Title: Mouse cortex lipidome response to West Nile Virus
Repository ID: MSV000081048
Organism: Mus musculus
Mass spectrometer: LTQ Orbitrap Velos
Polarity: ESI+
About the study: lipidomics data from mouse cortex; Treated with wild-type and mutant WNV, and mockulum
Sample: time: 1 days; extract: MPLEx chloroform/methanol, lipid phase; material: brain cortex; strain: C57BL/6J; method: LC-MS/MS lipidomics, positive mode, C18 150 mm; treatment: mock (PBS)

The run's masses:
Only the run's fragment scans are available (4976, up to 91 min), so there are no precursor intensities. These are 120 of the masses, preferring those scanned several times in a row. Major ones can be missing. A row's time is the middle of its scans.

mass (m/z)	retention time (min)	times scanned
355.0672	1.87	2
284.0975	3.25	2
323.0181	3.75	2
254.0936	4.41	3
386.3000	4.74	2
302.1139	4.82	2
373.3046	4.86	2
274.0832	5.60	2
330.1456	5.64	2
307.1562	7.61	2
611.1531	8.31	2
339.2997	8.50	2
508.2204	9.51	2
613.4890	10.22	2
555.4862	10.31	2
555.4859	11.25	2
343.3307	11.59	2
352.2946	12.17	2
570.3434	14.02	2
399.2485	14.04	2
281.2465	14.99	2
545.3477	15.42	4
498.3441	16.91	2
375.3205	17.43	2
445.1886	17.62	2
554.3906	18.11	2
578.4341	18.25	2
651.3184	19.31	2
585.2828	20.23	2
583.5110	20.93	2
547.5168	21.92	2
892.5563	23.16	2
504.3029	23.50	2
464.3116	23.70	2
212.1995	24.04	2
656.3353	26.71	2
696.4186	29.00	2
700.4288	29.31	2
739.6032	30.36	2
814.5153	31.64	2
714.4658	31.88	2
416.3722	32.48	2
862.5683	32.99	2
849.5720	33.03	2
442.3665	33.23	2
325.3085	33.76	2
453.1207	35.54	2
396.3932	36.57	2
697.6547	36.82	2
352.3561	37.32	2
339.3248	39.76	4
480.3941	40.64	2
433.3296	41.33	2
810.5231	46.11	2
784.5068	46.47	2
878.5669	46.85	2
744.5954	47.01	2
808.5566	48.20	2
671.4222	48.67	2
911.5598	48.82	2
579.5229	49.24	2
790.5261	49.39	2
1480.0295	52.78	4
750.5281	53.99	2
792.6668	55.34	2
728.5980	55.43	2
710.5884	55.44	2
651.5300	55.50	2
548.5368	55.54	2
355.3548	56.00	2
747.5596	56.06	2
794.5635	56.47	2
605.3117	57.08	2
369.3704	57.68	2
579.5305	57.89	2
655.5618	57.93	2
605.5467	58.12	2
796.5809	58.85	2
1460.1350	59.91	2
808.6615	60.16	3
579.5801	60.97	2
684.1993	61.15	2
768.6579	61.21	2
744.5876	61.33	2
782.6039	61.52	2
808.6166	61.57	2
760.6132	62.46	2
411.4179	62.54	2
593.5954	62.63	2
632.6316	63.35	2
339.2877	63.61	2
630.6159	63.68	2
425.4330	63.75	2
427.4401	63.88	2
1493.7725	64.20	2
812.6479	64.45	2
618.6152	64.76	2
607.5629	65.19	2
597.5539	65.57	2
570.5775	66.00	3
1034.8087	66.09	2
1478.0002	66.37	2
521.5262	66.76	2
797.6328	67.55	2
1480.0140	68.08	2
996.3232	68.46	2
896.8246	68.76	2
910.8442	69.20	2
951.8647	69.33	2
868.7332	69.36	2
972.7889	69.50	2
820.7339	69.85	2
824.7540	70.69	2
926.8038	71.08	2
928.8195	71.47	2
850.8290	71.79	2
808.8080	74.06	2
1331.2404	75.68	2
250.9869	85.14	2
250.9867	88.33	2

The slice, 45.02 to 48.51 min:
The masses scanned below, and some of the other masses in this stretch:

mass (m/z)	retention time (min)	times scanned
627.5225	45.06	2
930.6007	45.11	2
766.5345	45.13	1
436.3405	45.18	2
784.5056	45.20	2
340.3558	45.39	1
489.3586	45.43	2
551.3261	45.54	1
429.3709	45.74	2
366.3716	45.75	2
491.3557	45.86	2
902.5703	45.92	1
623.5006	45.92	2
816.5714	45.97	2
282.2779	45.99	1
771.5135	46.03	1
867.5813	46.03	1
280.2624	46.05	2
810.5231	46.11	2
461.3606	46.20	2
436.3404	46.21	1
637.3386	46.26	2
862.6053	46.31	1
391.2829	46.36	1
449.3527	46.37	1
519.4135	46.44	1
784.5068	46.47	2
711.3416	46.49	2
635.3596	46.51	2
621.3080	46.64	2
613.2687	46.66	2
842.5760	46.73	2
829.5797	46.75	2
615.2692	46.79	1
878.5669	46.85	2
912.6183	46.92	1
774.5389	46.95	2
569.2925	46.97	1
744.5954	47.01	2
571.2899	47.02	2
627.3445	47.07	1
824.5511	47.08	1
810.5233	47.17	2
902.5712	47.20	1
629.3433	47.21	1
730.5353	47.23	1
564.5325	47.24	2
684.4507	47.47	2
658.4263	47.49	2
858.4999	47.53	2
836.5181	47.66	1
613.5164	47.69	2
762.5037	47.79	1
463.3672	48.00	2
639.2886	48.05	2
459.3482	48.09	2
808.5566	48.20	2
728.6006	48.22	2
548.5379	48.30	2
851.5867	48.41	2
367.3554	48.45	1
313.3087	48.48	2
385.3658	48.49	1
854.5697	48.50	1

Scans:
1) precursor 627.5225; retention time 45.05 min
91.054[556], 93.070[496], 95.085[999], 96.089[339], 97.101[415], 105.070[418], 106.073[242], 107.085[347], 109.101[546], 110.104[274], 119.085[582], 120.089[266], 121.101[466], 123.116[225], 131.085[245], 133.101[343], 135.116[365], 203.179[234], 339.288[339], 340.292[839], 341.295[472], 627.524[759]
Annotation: Fragments with one fitting formula: 135.116 C10H15+, 133.101 C10H13+, 131.085 C10H11+, 123.116 C9H15+, 121.101 C9H13+, 119.085 C9H11+, 109.101 C8H13+, 107.085 C8H11+, 105.070 C8H9+, 97.101 C7H13+, 95.085 C7H11+, 93.070 C7H9+, 91.054 C7H7+.

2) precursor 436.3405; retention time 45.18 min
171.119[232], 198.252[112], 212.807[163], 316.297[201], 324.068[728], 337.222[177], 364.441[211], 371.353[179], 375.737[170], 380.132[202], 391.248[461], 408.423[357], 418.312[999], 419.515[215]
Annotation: Tentative composition C26H46NO4+.

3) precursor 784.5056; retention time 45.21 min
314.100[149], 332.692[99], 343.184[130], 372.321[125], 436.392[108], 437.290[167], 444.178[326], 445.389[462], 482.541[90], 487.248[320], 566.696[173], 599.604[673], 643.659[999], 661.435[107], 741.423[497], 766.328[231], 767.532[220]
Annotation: Tentative composition C42H75NO10P+. A better scan would help confirm this.

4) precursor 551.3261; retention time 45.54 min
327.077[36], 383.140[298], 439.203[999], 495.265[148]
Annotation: [M+H]+ of C34H47O4P; best candidate, uncertain: bis(2,4-ditert-butylphenyl) phenyl phosphate, CC(C)(C)c1ccc(OP(=O)(Oc2ccccc2)Oc2ccc(C(C)(C)C)cc2C(C)(C)C)c(C(C)(C)C)c1.
Possible structures for C34H47O4P [M+H]+ (probability): bis(2,4-ditert-butylphenyl) phenyl phosphate, CC(C)(C)c1ccc(OP(=O)(Oc2ccccc2)Oc2ccc(C(C)(C)C)cc2C(C)(C)C)c(C(C)(C)C)c1 (0.55); none of these (0.45)
Fragment ions: m/z 495.265 C30H40O4P+; m/z 439.203 C26H32O4P+; m/z 383.140 C22H24O4P+

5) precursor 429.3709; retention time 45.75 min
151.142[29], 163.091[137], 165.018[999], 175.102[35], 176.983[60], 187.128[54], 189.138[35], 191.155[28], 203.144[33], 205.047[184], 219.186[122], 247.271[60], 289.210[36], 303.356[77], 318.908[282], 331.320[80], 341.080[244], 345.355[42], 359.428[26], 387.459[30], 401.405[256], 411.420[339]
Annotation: Composition C29H49O2+; not identified further. A better scan would help confirm this. Much of the strong signal is not assigned to this ion.

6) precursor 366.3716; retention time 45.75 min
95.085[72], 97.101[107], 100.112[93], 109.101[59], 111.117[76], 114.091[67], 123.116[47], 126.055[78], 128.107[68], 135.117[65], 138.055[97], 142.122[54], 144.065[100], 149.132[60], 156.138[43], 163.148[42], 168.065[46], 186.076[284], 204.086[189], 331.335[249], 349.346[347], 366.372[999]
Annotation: A weak lead: FA 24:1 amide, C24H47NO, [M+H]+.
Fragment ions: m/z 366.372 C24H48NO+ (precursor); m/z 349.346 C24H45O+; m/z 331.335 C24H43+; m/z 163.148 C12H19+; m/z 156.138 C9H18NO+; m/z 149.132 C11H17+; m/z 142.122 C8H16NO+; m/z 135.117 C10H15+; m/z 128.107 C7H14NO+; m/z 123.116 C9H15+; m/z 114.091 C6H12NO+; m/z 111.117 C8H15+; m/z 109.101 C8H13+; m/z 100.112 C6H14N+; m/z 97.101 C7H13+; m/z 95.085 C7H11+

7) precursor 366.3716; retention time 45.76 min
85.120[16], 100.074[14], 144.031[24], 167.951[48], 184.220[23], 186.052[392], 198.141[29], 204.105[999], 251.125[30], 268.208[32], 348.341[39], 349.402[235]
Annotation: Composition C24H48NO+; not identified further. A better scan would help confirm this. Much of the strong signal is not assigned to this ion.

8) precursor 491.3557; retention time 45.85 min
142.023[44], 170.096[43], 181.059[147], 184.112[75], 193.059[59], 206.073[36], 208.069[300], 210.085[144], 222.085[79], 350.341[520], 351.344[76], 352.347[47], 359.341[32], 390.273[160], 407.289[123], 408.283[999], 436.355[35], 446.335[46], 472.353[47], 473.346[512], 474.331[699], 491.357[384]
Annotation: Mass differences fit NH3 to 474.331, H2O to 473.346. Candidate ion formulas, none certain: C25H48N4NaO4+ 0.29.

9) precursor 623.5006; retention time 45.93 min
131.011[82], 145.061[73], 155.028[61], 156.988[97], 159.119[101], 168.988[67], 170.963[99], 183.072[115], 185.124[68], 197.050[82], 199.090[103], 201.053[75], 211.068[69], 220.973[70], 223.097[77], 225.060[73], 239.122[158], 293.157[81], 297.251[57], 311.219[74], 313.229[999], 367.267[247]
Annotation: Composition C41H67O4+; not identified further. A better scan would help confirm this. Much of the strong signal is not assigned to this ion.

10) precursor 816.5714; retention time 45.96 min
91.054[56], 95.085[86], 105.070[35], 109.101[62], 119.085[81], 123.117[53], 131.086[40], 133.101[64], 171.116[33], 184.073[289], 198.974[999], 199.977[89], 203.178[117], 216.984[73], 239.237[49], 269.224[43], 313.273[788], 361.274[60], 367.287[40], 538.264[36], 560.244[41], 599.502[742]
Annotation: A weak lead: PS 38:2, C44H82NO10P, [M+H]+. A better scan would help confirm this.
Fragment ions: m/z 599.502 C39H67O4+; m/z 361.274 C23H37O3+; m/z 313.273 C19H37O3+; m/z 239.237 C16H31O+; m/z 203.178 C15H23+; m/z 184.073 C5H15NO4P+; m/z 133.101 C10H13+; m/z 123.117 C9H15+; m/z 119.085 C9H11+; m/z 109.101 C8H13+; m/z 95.085 C7H11+; m/z 91.054 C7H7+

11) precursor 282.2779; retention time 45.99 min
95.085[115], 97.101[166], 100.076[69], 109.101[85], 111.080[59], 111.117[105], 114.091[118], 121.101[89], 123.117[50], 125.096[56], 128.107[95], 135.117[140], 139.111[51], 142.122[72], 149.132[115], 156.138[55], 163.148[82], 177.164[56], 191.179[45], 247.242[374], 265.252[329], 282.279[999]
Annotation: A weak lead: FA 18:1 amide, C18H35NO, [M+H]+.
Fragment ions: m/z 282.279 C18H36NO+ (precursor); m/z 265.252 C18H33O+; m/z 247.242 C18H31+; m/z 156.138 C9H18NO+; m/z 149.132 C11H17+; m/z 142.122 C8H16NO+; m/z 139.111 C9H15O+; m/z 135.117 C10H15+; m/z 128.107 C7H14NO+; m/z 125.096 C8H13O+; m/z 123.117 C9H15+; m/z 121.101 C9H13+; m/z 114.091 C6H12NO+; m/z 111.117 C8H15+; m/z 111.080 C7H11O+; m/z 109.101 C8H13+; m/z 100.076 C5H10NO+; m/z 97.101 C7H13+; m/z 95.085 C7H11+

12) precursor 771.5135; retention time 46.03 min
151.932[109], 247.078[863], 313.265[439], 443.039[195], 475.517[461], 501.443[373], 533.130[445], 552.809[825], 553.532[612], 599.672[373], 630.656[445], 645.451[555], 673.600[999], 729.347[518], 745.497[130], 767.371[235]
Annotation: Tentative composition C42H76O10P+. A better scan would help confirm this.

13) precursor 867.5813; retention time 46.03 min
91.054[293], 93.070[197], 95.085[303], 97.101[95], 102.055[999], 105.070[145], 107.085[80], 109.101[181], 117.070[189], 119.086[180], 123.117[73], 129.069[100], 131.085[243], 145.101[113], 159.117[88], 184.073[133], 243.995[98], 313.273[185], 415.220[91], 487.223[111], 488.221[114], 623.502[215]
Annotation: Likely the lipid PS 41:6 (C47H80NO10P, [M+NH4]+).
Fragment ions: m/z 313.273 C19H37O3+; m/z 184.073 C5H15NO4P+; m/z 159.117 C12H15+; m/z 145.101 C11H13+; m/z 131.085 C10H11+; m/z 129.069 C10H9+; m/z 123.117 C9H15+; m/z 119.086 C9H11+; m/z 117.070 C9H9+; m/z 109.101 C8H13+; m/z 107.085 C8H11+; m/z 105.070 C8H9+; m/z 102.055 C4H8NO2+; m/z 97.101 C7H13+; m/z 95.085 C7H11+; m/z 93.070 C7H9+; m/z 91.054 C7H7+

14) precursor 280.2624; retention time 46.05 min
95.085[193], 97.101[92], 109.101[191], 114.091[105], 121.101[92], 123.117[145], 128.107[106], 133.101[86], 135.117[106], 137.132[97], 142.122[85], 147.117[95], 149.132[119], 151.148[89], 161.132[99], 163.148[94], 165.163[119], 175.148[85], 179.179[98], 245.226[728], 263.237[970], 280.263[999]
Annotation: Likely the lipid FA 18:2 amide (C18H33NO, [M+H]+).
Fragment ions: m/z 280.263 C18H34NO+ (precursor); m/z 263.237 C18H31O+; m/z 245.226 C18H29+; m/z 179.179 C13H23+; m/z 165.163 C12H21+; m/z 163.148 C12H19+; m/z 151.148 C11H19+; m/z 149.132 C11H17+; m/z 147.117 C11H15+; m/z 142.122 C8H16NO+; m/z 137.132 C10H17+; m/z 135.117 C10H15+; m/z 133.101 C10H13+; m/z 128.107 C7H14NO+; m/z 123.117 C9H15+; m/z 121.101 C9H13+; m/z 114.091 C6H12NO+; m/z 109.101 C8H13+; m/z 97.101 C7H13+; m/z 95.085 C7H11+

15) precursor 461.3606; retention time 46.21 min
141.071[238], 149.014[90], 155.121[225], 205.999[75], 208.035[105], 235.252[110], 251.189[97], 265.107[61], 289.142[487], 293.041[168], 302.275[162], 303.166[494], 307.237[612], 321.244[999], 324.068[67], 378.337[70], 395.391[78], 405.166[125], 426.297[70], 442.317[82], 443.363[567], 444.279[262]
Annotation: Composition C29H49O4+; not identified further. A better scan would help confirm this.

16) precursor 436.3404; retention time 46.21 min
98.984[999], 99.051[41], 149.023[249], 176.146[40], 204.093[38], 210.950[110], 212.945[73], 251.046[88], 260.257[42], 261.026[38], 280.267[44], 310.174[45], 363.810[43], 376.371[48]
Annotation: Tentative composition C26H46NO4+. Much of the strong signal is not assigned to this ion.

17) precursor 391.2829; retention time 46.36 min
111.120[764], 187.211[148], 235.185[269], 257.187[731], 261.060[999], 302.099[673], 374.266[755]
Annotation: Tentative composition C24H39O4+. A better scan would help confirm this.

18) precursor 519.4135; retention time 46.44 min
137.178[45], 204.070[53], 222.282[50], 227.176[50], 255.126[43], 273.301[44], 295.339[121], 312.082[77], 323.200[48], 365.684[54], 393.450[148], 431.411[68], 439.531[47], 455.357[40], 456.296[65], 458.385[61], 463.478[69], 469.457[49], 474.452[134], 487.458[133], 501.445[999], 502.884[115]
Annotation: Tentative composition C31H55N2O4+. A better scan would help confirm this.

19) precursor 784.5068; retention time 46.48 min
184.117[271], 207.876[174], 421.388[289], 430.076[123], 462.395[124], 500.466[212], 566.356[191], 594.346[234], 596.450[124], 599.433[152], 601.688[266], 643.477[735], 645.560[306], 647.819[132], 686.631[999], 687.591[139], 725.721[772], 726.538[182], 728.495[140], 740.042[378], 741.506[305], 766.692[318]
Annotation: Composition C42H75NO10P+; not identified further. A better scan would help confirm this.

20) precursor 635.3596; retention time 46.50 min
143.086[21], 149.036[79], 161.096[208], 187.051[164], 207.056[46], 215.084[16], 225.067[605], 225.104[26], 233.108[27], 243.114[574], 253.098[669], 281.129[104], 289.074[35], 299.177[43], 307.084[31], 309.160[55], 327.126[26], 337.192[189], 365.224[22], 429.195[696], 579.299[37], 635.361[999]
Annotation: Candidate ion formulas, none certain: C35H57O6P2+ 0.29.

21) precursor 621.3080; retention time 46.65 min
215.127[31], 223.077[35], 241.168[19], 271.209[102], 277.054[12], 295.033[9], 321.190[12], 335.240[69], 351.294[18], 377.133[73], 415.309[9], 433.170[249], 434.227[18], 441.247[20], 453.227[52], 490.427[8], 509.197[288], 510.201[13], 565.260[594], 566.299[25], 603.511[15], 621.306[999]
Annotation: Tentative composition C33H51O7P2+. A better scan would help confirm this.

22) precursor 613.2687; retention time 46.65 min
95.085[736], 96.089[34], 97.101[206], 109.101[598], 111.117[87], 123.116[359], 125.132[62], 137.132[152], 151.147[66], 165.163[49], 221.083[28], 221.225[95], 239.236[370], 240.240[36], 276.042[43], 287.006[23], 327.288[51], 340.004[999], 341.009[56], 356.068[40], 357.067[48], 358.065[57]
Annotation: Fragments with one fitting formula: 151.147 C11H19+, 137.132 C10H17+, 125.132 C9H17+, 123.116 C9H15+, 111.117 C8H15+, 109.101 C8H13+, 97.101 C7H13+, 95.085 C7H11+.

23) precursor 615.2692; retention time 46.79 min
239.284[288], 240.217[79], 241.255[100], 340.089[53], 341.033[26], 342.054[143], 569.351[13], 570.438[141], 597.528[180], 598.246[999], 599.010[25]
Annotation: Mass differences fit NH3 to 598.246.

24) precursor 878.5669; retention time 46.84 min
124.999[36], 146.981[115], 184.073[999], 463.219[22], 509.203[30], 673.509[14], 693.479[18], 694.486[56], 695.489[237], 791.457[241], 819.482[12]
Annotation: Likely the lipid PC 44:12 (C52H80NO8P, [M+H]+).
Fragment ions: m/z 184.073 C5H15NO4P+

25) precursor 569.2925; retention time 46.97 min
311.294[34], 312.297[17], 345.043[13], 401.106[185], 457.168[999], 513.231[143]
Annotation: Mass differences fit C4H8 to 513.231. Candidate ion formulas, none certain: C29H45O11+ 0.80. Under C29H45O11+: fragments: 513.231 C25H37O11+, 457.168 C21H29O11+, 401.106 C17H21O11+.

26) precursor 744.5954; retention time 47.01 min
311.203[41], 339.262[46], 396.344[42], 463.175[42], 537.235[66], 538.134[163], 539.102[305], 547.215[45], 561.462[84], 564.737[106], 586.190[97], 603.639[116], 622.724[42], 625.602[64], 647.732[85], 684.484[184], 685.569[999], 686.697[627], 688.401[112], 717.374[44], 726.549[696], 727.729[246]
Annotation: Tentative composition C42H82NO9+. A better scan would help confirm this. Much of the strong signal is not assigned to this ion.

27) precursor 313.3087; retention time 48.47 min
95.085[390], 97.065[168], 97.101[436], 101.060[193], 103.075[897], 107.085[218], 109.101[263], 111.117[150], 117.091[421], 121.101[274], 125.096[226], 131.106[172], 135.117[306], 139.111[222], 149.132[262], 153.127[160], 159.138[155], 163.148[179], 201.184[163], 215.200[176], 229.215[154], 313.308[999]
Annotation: Composition C20H41O2+; not identified further.
Fragment ions: m/z 313.308 C20H41O2+ (precursor); m/z 229.215 C14H29O2+; m/z 215.200 C13H27O2+; m/z 201.184 C12H25O2+; m/z 163.148 C12H19+; m/z 159.138 C9H19O2+; m/z 153.127 C10H17O+; m/z 149.132 C11H17+; m/z 139.111 C9H15O+; m/z 135.117 C10H15+; m/z 131.106 C7H15O2+; m/z 125.096 C8H13O+; m/z 121.101 C9H13+; m/z 117.091 C6H13O2+; m/z 111.117 C8H15+; m/z 109.101 C8H13+; m/z 107.085 C8H11+; m/z 103.075 C5H11O2+; m/z 101.060 C5H9O2+; m/z 97.101 C7H13+; m/z 97.065 C6H9O+; m/z 95.085 C7H11+

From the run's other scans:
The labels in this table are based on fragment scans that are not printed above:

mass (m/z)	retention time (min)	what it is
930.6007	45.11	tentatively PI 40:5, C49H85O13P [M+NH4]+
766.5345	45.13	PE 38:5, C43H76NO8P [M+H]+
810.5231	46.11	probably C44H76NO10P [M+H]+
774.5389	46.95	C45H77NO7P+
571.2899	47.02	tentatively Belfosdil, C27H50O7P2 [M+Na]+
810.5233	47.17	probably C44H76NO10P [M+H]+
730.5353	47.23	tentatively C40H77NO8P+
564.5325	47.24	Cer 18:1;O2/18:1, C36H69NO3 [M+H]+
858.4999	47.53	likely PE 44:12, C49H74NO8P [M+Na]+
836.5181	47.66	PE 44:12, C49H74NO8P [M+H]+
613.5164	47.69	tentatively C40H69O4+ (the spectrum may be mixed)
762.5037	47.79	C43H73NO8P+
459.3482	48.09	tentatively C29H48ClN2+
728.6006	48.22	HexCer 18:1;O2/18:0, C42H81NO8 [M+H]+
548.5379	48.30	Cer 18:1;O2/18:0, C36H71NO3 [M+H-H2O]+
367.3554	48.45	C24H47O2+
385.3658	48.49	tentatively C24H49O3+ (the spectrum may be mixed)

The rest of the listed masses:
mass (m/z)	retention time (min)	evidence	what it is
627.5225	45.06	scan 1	no label
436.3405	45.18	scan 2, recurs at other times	tentatively C26H46NO4+ (perhaps background, or a peak's tail)
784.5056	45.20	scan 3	tentatively C42H75NO10P+
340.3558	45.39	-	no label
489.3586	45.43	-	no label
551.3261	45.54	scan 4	tentatively bis(2,4-ditert-butylphenyl) phenyl phosphate, C34H47O4P [M+H]+, usually a lab contaminant
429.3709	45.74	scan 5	probably C29H49O2+ (the spectrum may be mixed)
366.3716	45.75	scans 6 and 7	tentatively FA 24:1 amide, C24H47NO [M+H]+, usually a lab contaminant
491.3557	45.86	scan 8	no label
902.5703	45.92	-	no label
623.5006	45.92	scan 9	probably C41H67O4+ (the spectrum may be mixed)
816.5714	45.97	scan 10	tentatively PS 38:2, C44H82NO10P [M+H]+
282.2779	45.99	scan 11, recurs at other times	tentatively FA 18:1 amide, C18H35NO [M+H]+, usually a lab contaminant (perhaps background, or a peak's tail)
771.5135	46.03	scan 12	tentatively C42H76O10P+
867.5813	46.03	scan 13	likely PS 41:6, C47H80NO10P [M+NH4]+
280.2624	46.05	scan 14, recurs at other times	likely FA 18:2 amide, C18H33NO [M+H]+ (perhaps background, or a peak's tail)
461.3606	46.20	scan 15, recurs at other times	probably C29H49O4+ (perhaps background, or a peak's tail)
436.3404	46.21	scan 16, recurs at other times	tentatively C26H46NO4+ (the spectrum may be mixed) (perhaps background, or a peak's tail)
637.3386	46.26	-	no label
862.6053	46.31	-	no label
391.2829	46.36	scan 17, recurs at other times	tentatively C24H39O4+ (perhaps background, or a peak's tail)
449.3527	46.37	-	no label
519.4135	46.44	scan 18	tentatively C31H55N2O4+
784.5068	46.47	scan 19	probably C42H75NO10P+
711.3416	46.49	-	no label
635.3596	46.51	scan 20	no label
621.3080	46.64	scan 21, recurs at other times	tentatively C33H51O7P2+ (perhaps background, or a peak's tail)
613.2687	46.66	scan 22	no label
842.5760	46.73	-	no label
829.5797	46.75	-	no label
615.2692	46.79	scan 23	no label
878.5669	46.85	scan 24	likely PC 44:12, C52H80NO8P [M+H]+
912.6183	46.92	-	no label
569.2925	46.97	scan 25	no label
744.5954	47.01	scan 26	tentatively C42H82NO9+ (the spectrum may be mixed)
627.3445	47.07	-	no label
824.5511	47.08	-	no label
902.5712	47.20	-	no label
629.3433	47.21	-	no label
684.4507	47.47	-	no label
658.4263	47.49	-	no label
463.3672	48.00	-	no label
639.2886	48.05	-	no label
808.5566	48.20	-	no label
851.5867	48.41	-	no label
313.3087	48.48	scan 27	C20H41O2+
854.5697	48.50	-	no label